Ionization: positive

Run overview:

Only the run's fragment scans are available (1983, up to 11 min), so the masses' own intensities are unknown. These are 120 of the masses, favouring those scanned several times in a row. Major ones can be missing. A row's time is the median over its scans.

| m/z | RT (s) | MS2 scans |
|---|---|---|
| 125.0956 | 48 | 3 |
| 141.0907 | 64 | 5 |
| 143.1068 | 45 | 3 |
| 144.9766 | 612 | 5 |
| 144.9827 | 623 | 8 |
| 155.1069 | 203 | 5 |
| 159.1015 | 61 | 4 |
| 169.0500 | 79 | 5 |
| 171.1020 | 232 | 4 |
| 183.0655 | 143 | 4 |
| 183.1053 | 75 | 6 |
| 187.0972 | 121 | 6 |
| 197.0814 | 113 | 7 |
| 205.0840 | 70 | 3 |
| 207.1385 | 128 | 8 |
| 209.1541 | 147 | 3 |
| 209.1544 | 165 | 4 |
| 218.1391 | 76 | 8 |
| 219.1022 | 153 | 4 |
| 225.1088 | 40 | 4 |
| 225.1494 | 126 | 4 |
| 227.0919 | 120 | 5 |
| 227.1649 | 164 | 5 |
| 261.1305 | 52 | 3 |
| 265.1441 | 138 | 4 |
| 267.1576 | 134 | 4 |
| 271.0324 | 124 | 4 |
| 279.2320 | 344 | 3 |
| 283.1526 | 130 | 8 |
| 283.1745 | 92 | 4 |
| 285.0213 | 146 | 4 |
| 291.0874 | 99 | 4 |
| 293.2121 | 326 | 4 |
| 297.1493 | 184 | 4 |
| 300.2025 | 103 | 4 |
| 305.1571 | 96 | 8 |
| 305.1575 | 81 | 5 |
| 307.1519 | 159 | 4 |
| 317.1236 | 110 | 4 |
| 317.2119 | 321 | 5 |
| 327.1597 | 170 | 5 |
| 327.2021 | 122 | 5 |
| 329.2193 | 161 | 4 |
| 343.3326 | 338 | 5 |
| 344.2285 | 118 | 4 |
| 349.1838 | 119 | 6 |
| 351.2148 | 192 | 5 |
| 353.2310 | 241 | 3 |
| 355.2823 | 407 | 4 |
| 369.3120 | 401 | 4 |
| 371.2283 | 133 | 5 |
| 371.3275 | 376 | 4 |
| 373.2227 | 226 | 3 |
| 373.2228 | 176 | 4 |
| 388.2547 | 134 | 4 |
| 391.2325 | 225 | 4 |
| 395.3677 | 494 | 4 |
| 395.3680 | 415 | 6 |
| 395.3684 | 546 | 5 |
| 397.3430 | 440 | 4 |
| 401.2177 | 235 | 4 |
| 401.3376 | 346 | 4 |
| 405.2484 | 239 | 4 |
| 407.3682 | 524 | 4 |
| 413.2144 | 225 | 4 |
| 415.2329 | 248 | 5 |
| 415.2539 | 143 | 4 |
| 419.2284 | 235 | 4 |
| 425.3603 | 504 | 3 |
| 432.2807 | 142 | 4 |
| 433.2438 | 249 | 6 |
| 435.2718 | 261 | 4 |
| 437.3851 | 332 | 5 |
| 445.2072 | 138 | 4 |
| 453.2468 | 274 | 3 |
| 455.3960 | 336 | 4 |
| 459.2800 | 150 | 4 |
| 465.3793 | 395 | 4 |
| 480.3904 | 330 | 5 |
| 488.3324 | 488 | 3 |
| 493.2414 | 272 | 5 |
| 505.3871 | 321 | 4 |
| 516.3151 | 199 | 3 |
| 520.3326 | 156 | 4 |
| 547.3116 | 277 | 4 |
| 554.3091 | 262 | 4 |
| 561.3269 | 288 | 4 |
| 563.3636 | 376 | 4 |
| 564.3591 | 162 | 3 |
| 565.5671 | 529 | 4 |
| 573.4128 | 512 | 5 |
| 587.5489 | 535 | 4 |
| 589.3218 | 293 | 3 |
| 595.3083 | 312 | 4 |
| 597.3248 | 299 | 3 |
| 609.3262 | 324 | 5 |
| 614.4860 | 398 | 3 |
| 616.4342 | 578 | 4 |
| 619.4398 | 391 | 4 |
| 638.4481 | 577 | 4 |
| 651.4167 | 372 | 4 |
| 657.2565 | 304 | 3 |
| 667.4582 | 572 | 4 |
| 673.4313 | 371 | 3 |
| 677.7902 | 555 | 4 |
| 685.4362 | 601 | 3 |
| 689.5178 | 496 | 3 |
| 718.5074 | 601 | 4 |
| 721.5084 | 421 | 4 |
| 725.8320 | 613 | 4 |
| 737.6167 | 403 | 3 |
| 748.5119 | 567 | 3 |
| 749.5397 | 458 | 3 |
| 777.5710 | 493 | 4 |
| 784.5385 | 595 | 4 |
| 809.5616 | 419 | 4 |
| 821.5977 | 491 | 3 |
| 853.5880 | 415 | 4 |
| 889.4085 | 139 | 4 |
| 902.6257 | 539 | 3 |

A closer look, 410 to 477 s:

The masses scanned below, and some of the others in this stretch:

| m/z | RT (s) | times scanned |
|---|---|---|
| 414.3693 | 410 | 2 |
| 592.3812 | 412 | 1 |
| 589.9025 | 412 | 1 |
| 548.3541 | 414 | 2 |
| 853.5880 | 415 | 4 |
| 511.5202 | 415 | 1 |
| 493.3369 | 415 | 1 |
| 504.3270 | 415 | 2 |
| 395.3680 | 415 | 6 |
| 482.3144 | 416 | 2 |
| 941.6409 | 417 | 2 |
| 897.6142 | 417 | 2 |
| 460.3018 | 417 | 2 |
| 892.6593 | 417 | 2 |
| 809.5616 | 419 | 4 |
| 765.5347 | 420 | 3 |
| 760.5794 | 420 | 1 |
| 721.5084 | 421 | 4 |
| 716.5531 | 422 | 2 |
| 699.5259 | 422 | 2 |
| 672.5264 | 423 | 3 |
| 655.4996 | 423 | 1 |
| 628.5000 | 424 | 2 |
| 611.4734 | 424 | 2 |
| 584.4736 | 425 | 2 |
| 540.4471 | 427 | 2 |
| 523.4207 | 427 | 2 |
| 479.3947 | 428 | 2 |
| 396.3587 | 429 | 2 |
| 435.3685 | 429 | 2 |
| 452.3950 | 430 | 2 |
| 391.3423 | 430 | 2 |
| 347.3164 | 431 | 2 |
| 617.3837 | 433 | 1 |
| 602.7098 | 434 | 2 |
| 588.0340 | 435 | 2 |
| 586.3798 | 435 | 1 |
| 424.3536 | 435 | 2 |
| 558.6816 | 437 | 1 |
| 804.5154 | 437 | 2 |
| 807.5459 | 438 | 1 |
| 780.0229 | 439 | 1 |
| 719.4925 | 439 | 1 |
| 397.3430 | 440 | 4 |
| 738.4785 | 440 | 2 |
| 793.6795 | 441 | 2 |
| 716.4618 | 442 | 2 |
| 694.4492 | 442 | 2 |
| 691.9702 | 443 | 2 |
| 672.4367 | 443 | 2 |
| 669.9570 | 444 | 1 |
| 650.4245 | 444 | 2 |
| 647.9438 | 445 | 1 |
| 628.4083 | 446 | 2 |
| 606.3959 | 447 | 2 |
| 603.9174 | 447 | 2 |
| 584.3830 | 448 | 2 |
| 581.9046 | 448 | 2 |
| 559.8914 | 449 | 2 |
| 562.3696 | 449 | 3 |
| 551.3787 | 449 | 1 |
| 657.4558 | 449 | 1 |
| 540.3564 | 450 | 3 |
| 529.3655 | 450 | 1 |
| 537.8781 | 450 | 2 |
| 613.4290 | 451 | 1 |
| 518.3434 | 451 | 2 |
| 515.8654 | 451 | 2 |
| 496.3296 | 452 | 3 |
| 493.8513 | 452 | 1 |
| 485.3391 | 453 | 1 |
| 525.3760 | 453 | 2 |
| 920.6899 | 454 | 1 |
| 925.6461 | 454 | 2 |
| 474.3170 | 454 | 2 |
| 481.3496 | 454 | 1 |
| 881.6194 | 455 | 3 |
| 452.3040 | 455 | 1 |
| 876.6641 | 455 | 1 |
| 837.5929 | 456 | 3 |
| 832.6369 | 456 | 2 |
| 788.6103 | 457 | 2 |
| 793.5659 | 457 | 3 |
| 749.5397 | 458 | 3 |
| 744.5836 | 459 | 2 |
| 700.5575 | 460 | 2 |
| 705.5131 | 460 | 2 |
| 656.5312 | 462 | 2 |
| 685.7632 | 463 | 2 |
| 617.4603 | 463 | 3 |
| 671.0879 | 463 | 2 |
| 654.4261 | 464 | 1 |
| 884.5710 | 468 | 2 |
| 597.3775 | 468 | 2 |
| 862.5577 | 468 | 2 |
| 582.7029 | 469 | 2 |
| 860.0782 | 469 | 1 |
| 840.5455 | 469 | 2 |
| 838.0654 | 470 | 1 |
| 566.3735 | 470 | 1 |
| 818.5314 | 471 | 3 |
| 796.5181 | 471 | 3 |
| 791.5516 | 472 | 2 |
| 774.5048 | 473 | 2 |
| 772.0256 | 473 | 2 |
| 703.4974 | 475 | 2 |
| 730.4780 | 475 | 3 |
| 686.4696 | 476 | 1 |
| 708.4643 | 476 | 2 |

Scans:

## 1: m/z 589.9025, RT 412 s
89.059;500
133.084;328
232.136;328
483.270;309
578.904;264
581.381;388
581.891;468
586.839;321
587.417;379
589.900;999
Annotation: Low-mass fragments fit 89.059 C4H9O2+. Possible markers: 89.059 (polyethylene glycol unit). No formula scored well. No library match.

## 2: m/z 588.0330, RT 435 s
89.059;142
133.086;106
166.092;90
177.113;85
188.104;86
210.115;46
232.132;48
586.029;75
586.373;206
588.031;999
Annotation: Low-mass fragments fit 133.086 C6H13O3+, 89.059 C4H9O2+. Possible markers: 133.086 (polyethylene glycol unit), 89.059 (polyethylene glycol unit). No formula scored well. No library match.

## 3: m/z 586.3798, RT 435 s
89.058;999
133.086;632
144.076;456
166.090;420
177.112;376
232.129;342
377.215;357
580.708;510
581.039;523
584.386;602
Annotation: Ion formula probably C27H56NO12+. The call may need more than this one scan.

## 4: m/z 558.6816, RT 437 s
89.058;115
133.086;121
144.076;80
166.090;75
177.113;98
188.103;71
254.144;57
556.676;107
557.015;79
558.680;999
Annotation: Low-mass fragments fit 144.076 C5H10N3O2+, 133.086 C6H13O3+. Possible markers: 133.086 (polyethylene glycol unit). No formula scored well. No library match.

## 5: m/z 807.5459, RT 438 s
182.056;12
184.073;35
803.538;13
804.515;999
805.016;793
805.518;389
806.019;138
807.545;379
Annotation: Ion formula probably C40H80NaO14+. Another ion of the same compound would help confirm this.

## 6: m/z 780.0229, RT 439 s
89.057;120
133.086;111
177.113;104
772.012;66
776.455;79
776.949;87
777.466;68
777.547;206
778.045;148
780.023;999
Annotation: Low-mass fragments fit 133.086 C6H13O3+. Possible markers: 133.086 (polyethylene glycol unit). No formula scored well. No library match.

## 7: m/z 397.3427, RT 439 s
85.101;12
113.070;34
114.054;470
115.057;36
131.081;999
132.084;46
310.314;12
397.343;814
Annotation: Assigned product ions: 131.081 C5H11N2O2+, 114.054 C5H8NO2+. Ion C23H45N2O3+, likely [M+H]+ of C23H44N2O3; structure open. (p = 0.79).
Possible structures for C23H44N2O3 [M+H]+ (probability):
- CCCCCCCCCCCCCCCCCC(=O)NCCN1CCOC1=O (in silico): 0.16
- not listed: 0.84

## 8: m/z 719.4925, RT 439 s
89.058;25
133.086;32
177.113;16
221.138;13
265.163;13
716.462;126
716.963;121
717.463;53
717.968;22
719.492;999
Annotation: Peaks explained: 177.113 C8H17O4+, 133.086 C6H13O3+. Ion formula probably C36H72NaO12+.

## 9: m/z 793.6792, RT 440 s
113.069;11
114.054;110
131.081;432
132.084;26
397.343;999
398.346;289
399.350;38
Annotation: Appears at about the same time as scan 7, and together they fit one molecule, C23H44N2O3, as [M+H]+ there and [2M+H]+ here. Without that clue: The ion at 397.343 would be the monomer if this is a proton-bound dimer. Low-mass fragments fit 131.081 C5H11N2O2+, 114.054 C5H8NO2+. No formula scored well. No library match.

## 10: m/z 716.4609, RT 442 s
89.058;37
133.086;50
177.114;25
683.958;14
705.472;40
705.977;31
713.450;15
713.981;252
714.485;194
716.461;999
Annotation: Ion formula probably C34H70NO12S+. A better scan would help confirm this.

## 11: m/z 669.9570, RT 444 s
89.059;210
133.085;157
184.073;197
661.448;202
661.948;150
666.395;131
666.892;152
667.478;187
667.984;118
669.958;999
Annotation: Low-mass fragments fit 89.059 C4H9O2+. Possible markers: 89.059 (polyethylene glycol unit). No formula scored well. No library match.

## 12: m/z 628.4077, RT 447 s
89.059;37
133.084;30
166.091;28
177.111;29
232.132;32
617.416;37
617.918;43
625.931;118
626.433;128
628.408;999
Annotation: Ion formula probably C30H62NO10S+. A better scan would help confirm this.

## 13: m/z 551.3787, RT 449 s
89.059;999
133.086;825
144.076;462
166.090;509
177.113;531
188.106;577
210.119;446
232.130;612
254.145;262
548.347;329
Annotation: Low-mass fragments fit 133.086 C6H13O3+. Possible markers: 133.086 (polyethylene glycol unit). No formula scored well. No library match.

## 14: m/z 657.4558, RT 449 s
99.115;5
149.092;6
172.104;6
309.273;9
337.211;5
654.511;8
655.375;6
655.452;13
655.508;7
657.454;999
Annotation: Composition C34H66NaO10+; not identified further. A better scan would help confirm this.

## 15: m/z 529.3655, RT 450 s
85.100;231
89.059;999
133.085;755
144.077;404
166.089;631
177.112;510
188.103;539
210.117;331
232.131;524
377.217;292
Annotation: Low-mass fragments fit 144.077 C5H10N3O2+. No formula scored well. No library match.

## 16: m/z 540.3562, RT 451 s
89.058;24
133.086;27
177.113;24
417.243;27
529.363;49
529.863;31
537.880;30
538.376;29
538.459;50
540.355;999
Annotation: Low-mass fragments fit 133.086 C6H13O3+. Possible markers: 133.086 (polyethylene glycol unit). No formula scored well. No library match.

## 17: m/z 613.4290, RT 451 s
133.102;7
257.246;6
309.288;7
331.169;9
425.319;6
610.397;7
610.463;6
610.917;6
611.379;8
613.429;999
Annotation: Ion formula probably C32H62NaO9+. A better scan would help confirm this.

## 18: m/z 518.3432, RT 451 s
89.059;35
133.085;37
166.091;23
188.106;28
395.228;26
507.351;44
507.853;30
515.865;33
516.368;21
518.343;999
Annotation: Low-mass fragments fit 89.059 C4H9O2+. Possible markers: 89.059 (polyethylene glycol unit). No formula scored well. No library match.

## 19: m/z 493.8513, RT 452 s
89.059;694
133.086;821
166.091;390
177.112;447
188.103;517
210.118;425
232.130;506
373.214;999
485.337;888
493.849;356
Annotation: Low-mass fragments fit 133.086 C6H13O3+, 89.059 C4H9O2+. Possible markers: 133.086 (polyethylene glycol unit), 89.059 (polyethylene glycol unit). No formula scored well. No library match.

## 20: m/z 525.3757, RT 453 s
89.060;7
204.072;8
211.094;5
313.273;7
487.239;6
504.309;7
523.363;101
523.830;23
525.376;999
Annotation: Composition C28H54NaO7+; not identified further. A better scan would help confirm this.

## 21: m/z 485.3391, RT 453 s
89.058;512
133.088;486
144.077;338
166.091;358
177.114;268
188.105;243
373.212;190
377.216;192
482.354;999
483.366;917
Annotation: Low-mass fragments fit 144.077 C5H10N3O2+. No formula scored well. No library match.

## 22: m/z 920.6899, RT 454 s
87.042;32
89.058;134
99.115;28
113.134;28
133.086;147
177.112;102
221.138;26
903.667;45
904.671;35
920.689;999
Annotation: Ion formula probably C46H98NO16+. A better scan would help confirm this.

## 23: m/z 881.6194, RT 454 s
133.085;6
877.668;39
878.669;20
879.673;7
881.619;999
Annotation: Ion formula probably C44H90NaO15+. Another ion of the same compound would help confirm this.

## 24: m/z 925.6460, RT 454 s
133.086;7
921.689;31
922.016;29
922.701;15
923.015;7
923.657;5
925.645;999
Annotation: Ion formula probably C46H94NaO16+. Another ion of the same compound would help confirm this.

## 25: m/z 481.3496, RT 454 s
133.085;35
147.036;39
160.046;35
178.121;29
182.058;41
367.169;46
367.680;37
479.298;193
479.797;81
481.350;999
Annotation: Composition C26H50NaO6+; not identified further. Another ion of the same compound would help confirm this.

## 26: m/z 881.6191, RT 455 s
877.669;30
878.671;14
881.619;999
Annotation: Ion formula probably C44H90NaO15+. Another ion of the same compound would help confirm this.

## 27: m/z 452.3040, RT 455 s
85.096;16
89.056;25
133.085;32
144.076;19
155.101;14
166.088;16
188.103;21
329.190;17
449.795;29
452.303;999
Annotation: Low-mass fragments fit 144.076 C5H10N3O2+. No formula scored well. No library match.

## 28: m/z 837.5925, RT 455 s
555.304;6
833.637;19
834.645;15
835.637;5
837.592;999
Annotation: Ion formula probably C42H86NaO14+. Another ion of the same compound would help confirm this.

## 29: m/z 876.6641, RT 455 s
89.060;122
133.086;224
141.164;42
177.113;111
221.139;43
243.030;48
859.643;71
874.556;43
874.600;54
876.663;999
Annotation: Ion formula probably C44H94NO15+. A better scan would help confirm this.

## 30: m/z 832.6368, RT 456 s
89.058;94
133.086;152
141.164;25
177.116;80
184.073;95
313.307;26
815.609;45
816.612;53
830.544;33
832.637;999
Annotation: Precursor loses NH3 to 815.609. Low-mass fragments fit 133.086 C6H13O3+. Possible markers: 133.086 (polyethylene glycol unit). No formula scored well. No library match.

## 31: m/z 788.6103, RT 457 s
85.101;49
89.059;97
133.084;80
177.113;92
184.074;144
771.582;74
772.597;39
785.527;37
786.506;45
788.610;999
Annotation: Precursor loses NH3 to 771.582. Low-mass fragments fit 89.059 C4H9O2+, 85.101 C6H13+. Possible markers: 89.059 (polyethylene glycol unit). No formula scored well. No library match.

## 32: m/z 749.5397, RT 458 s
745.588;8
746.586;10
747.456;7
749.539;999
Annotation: Ion formula probably C38H78NaO12+. Another ion of the same compound would help confirm this.

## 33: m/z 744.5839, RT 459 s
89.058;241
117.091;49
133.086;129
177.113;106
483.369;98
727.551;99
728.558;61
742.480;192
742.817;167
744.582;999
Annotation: Ion formula probably C38H82NO12+. A better scan would help confirm this.

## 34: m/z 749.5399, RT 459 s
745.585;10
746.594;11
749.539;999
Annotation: Ion formula probably C38H78NaO12+. Another ion of the same compound would help confirm this.

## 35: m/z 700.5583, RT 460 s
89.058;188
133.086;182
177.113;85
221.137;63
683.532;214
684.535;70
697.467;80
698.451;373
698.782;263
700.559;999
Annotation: Precursor loses NH3 to 683.532. Ion formula probably C36H78NO11+. A better scan would help confirm this.

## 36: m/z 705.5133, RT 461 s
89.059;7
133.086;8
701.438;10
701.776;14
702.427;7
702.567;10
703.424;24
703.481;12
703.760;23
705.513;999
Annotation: Ion formula probably C36H74NaO11+. Another ion of the same compound would help confirm this.

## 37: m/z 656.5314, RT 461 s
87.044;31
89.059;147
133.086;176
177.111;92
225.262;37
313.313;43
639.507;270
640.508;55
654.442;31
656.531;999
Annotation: Ion C34H74NO10+, likely [M+NH4]+ of C34H70O10; structure open. A better scan would help confirm this. (p = 0.82).
Possible structures for C34H70O10 [M+NH4]+ (probability):
- CCCCCCCCCCCCCCCCOCCOCCOCCOCCOCCOCCOCCOCCOCCO: 0.31
- not listed: 0.69

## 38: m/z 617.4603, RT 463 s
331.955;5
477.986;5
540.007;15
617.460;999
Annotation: Composition C32H66NaO9+; not identified further. Another ion of the same compound would help confirm this.

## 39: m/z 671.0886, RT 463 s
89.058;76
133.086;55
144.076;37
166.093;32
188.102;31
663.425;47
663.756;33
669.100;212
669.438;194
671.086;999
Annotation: Low-mass fragments fit 144.076 C5H10N3O2+, 133.086 C6H13O3+. Possible markers: 133.086 (polyethylene glycol unit). No formula scored well. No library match.

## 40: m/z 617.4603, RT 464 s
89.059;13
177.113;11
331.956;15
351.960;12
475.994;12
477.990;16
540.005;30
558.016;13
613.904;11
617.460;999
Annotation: Ion formula probably C32H66NaO9+. Another ion of the same compound would help confirm this.

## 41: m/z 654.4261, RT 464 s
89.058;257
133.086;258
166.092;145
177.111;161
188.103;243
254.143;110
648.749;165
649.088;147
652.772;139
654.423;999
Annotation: Low-mass fragments fit 133.086 C6H13O3+. Possible markers: 133.086 (polyethylene glycol unit). No formula scored well. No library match.

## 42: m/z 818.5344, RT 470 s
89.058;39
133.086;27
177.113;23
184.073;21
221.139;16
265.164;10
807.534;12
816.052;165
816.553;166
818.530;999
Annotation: Ion formula probably C46H77NO9P+. A better scan would help confirm this.

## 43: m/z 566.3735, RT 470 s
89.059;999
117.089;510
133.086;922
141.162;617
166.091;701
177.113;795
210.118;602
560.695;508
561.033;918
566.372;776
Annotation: Low-mass fragments fit 133.086 C6H13O3+. Possible markers: 133.086 (polyethylene glycol unit). No formula scored well. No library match.

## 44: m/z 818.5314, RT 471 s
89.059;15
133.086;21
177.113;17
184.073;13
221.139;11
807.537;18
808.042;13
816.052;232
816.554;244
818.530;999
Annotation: Ion formula probably C46H77NO9P+. A better scan would help confirm this.

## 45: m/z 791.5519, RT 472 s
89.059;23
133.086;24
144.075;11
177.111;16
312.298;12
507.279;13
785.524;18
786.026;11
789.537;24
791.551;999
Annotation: Ion formula probably C41H80N2O10P+. A better scan would help confirm this.

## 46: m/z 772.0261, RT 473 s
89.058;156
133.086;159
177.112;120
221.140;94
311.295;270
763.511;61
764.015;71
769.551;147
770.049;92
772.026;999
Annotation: Low-mass fragments fit 133.086 C6H13O3+. Possible markers: 133.086 (polyethylene glycol unit). No formula scored well. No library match.

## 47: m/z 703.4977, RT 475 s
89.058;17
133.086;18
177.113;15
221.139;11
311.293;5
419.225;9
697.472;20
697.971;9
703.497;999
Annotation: Ion formula probably C36H72NaO11+. A better scan would help confirm this.

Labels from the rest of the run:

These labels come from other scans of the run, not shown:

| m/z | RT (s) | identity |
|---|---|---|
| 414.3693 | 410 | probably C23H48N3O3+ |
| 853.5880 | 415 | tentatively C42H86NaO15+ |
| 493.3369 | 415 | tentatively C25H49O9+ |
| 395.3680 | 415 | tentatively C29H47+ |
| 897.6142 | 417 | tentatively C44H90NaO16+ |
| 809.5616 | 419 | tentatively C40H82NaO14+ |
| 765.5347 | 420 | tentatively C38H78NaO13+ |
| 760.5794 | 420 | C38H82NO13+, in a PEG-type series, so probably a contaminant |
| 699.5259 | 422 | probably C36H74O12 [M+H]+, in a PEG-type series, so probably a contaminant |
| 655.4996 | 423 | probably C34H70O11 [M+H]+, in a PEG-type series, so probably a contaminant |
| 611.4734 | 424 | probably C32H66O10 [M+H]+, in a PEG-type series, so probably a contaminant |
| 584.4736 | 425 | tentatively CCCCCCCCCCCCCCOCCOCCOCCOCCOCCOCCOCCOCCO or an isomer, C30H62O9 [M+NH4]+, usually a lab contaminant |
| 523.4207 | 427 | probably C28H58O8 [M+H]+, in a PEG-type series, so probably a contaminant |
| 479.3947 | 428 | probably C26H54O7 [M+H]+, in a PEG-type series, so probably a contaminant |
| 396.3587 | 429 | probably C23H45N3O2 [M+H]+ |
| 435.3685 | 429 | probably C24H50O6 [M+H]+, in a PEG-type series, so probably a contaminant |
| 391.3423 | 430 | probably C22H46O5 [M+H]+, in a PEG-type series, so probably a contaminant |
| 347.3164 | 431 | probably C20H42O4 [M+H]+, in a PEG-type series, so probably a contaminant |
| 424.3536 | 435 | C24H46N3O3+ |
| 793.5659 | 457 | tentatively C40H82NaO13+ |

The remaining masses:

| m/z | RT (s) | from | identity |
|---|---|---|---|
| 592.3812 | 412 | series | probably a PEG-type polymer or detergent, in a series with steps of C2H4O |
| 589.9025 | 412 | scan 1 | unassigned |
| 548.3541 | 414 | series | probably a PEG-type polymer or detergent, in a series with steps of C2H4O |
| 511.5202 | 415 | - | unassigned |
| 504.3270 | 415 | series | probably a PEG-type polymer or detergent, in a series with steps of C2H4O |
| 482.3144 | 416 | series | probably a PEG-type polymer or detergent, in a series with steps of C2H4O |
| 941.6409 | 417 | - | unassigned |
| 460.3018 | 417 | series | probably a PEG-type polymer or detergent, in a series with steps of C2H4O |
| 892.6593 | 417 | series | probably a PEG-type polymer or detergent, in a series with steps of C2H4O |
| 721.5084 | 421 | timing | probably [M+Na]+ of the molecule that gives 699.5259 (C36H74O12), in a PEG-type series, so probably a contaminant |
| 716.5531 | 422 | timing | probably [M+NH4]+ of the molecule that gives 699.5259 (C36H74O12), in a PEG-type series, so probably a contaminant |
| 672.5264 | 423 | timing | probably [M+NH4]+ of the molecule that gives 655.4996 (C34H70O11), in a PEG-type series, so probably a contaminant |
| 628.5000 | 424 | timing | probably [M+NH4]+ of the molecule that gives 611.4734 (C32H66O10), in a PEG-type series, so probably a contaminant |
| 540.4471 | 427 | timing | probably [M+NH4]+ of the molecule that gives 523.4207 (C28H58O8), in a PEG-type series, so probably a contaminant |
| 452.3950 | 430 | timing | probably [M+NH4]+ of the molecule that gives 435.3685 (C24H50O6), in a PEG-type series, so probably a contaminant |
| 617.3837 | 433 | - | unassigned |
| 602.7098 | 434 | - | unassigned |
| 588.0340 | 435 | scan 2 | unassigned |
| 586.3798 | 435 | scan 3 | tentatively C27H56NO12+, in a PEG-type series, so probably a contaminant |
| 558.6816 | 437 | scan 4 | unassigned |
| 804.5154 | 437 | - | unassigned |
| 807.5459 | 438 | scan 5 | tentatively C40H80NaO14+ |
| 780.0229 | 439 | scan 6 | unassigned |
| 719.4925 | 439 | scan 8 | tentatively C36H72NaO12+ |
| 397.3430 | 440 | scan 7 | probably C23H44N2O3 [M+H]+ |
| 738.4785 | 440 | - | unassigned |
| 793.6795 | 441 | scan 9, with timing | probably [2M+H]+ of the molecule that gives 397.3430 (C23H44N2O3) |
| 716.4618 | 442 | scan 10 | tentatively C34H70NO12S+, in a PEG-type series, so probably a contaminant |
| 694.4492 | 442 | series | probably a PEG-type polymer or detergent, in a series with steps of C2H4O |
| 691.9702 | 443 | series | probably a PEG-type polymer or detergent, in a series with steps of C2H4O |
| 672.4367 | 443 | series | probably a PEG-type polymer or detergent, in a series with steps of C2H4O |
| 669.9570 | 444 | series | probably a PEG-type polymer or detergent, in a series with steps of C2H4O |
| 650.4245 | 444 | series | probably a PEG-type polymer or detergent, in a series with steps of C2H4O |
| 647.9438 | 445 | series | probably a PEG-type polymer or detergent, in a series with steps of C2H4O |
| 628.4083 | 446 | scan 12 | tentatively C30H62NO10S+, in a PEG-type series, so probably a contaminant |
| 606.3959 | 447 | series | probably a PEG-type polymer or detergent, in a series with steps of C2H4O |
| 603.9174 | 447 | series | probably a PEG-type polymer or detergent, in a series with steps of C2H4O |
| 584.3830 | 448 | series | probably a PEG-type polymer or detergent, in a series with steps of C2H4O |
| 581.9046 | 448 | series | probably a PEG-type polymer or detergent, in a series with steps of C2H4O |
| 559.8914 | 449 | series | probably a PEG-type polymer or detergent, in a series with steps of C2H4O |
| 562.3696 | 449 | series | probably a PEG-type polymer or detergent, in a series with steps of C2H4O |
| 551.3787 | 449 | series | probably a PEG-type polymer or detergent, in a series with steps of C2H4O |
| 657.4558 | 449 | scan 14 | probably C34H66NaO10+ |
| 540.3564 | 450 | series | probably a PEG-type polymer or detergent, in a series with steps of C2H4O |
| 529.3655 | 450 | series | probably a PEG-type polymer or detergent, in a series with steps of C2H4O |
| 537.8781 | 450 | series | probably a PEG-type polymer or detergent, in a series with steps of C2H4O |
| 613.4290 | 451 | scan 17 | tentatively C32H62NaO9+ |
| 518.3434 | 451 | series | probably a PEG-type polymer or detergent, in a series with steps of C2H4O |
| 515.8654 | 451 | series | probably a PEG-type polymer or detergent, in a series with steps of C2H4O |
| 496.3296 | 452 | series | probably a PEG-type polymer or detergent, in a series with steps of C2H4O |
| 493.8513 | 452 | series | probably a PEG-type polymer or detergent, in a series with steps of C2H4O |
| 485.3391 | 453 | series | probably a PEG-type polymer or detergent, in a series with steps of C2H4O |
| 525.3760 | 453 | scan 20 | probably C28H54NaO7+ |
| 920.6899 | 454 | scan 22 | tentatively C46H98NO16+, in a PEG-type series, so probably a contaminant |
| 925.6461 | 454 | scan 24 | tentatively C46H94NaO16+ |
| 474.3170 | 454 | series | probably a PEG-type polymer or detergent, in a series with steps of C2H4O |
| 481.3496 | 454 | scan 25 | probably C26H50NaO6+ |
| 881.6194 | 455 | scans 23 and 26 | tentatively C44H90NaO15+ |
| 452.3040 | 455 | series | probably a PEG-type polymer or detergent, in a series with steps of C2H4O |
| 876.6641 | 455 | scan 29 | tentatively C44H94NO15+, in a PEG-type series, so probably a contaminant |
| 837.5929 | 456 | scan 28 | tentatively C42H86NaO14+ |
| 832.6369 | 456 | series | probably a PEG-type polymer or detergent, in a series with steps of C2H4O |
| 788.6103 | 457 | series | probably a PEG-type polymer or detergent, in a series with steps of C2H4O |
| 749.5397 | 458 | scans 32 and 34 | tentatively C38H78NaO12+ |
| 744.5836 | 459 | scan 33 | tentatively C38H82NO12+, in a PEG-type series, so probably a contaminant |
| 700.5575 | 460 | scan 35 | tentatively C36H78NO11+, in a PEG-type series, so probably a contaminant |
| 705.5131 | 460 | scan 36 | tentatively C36H74NaO11+ |
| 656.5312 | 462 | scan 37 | probably C34H70O10 [M+NH4]+, in a PEG-type series, so probably a contaminant |
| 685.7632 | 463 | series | probably a PEG-type polymer or detergent, in a series with steps of C2H4O |
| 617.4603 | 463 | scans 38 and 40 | probably C32H66NaO9+ |
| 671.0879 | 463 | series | probably a PEG-type polymer or detergent, in a series with steps of C2H4O |
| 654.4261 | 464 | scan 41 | unassigned |
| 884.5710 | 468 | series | probably a PEG-type polymer or detergent, in a series with steps of C2H4O |
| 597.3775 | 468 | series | probably a PEG-type polymer or detergent, in a series with steps of C2H4O |
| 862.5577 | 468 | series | probably a PEG-type polymer or detergent, in a series with steps of C2H4O |
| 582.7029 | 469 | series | probably a PEG-type polymer or detergent, in a series with steps of C2H4O |
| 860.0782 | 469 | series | probably a PEG-type polymer or detergent, in a series with steps of C2H4O |
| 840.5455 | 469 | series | probably a PEG-type polymer or detergent, in a series with steps of C2H4O |
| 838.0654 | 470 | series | probably a PEG-type polymer or detergent, in a series with steps of C2H4O |
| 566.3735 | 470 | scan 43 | unassigned |
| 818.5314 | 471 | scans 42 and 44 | tentatively C46H77NO9P+, in a PEG-type series, so probably a contaminant |
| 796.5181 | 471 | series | probably a PEG-type polymer or detergent, in a series with steps of C2H4O |
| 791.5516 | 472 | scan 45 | tentatively C41H80N2O10P+ |
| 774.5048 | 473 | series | probably a PEG-type polymer or detergent, in a series with steps of C2H4O |
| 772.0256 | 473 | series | probably a PEG-type polymer or detergent, in a series with steps of C2H4O |
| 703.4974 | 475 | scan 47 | tentatively C36H72NaO11+ |
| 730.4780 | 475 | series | probably a PEG-type polymer or detergent, in a series with steps of C2H4O |
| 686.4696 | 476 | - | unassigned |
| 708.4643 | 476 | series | probably a PEG-type polymer or detergent, in a series with steps of C2H4O |

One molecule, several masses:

- At 422 s, 3 masses probably come from one molecule, C36H74O12, in a PEG-type series, so probably a contaminant: 699.5259 [M+H]+, 721.5084 [M+Na]+ and 716.5531 [M+NH4]+.
- At 423 s, 2 masses probably come from one molecule, C34H70O11, in a PEG-type series, so probably a contaminant: 655.4996 [M+H]+ and 672.5264 [M+NH4]+.
- At 424 s, 2 masses probably come from one molecule, C32H66O10, in a PEG-type series, so probably a contaminant: 611.4734 [M+H]+ and 628.5000 [M+NH4]+.
- At 427 s, 2 masses probably come from one molecule, C28H58O8, in a PEG-type series, so probably a contaminant: 523.4207 [M+H]+ and 540.4471 [M+NH4]+.
- At 429 s, 2 masses probably come from one molecule, C24H50O6, in a PEG-type series, so probably a contaminant: 435.3685 [M+H]+ and 452.3950 [M+NH4]+.
- At 440 s, 2 masses probably come from one molecule, C23H44N2O3: 397.3430 [M+H]+ and 793.6795 [2M+H]+.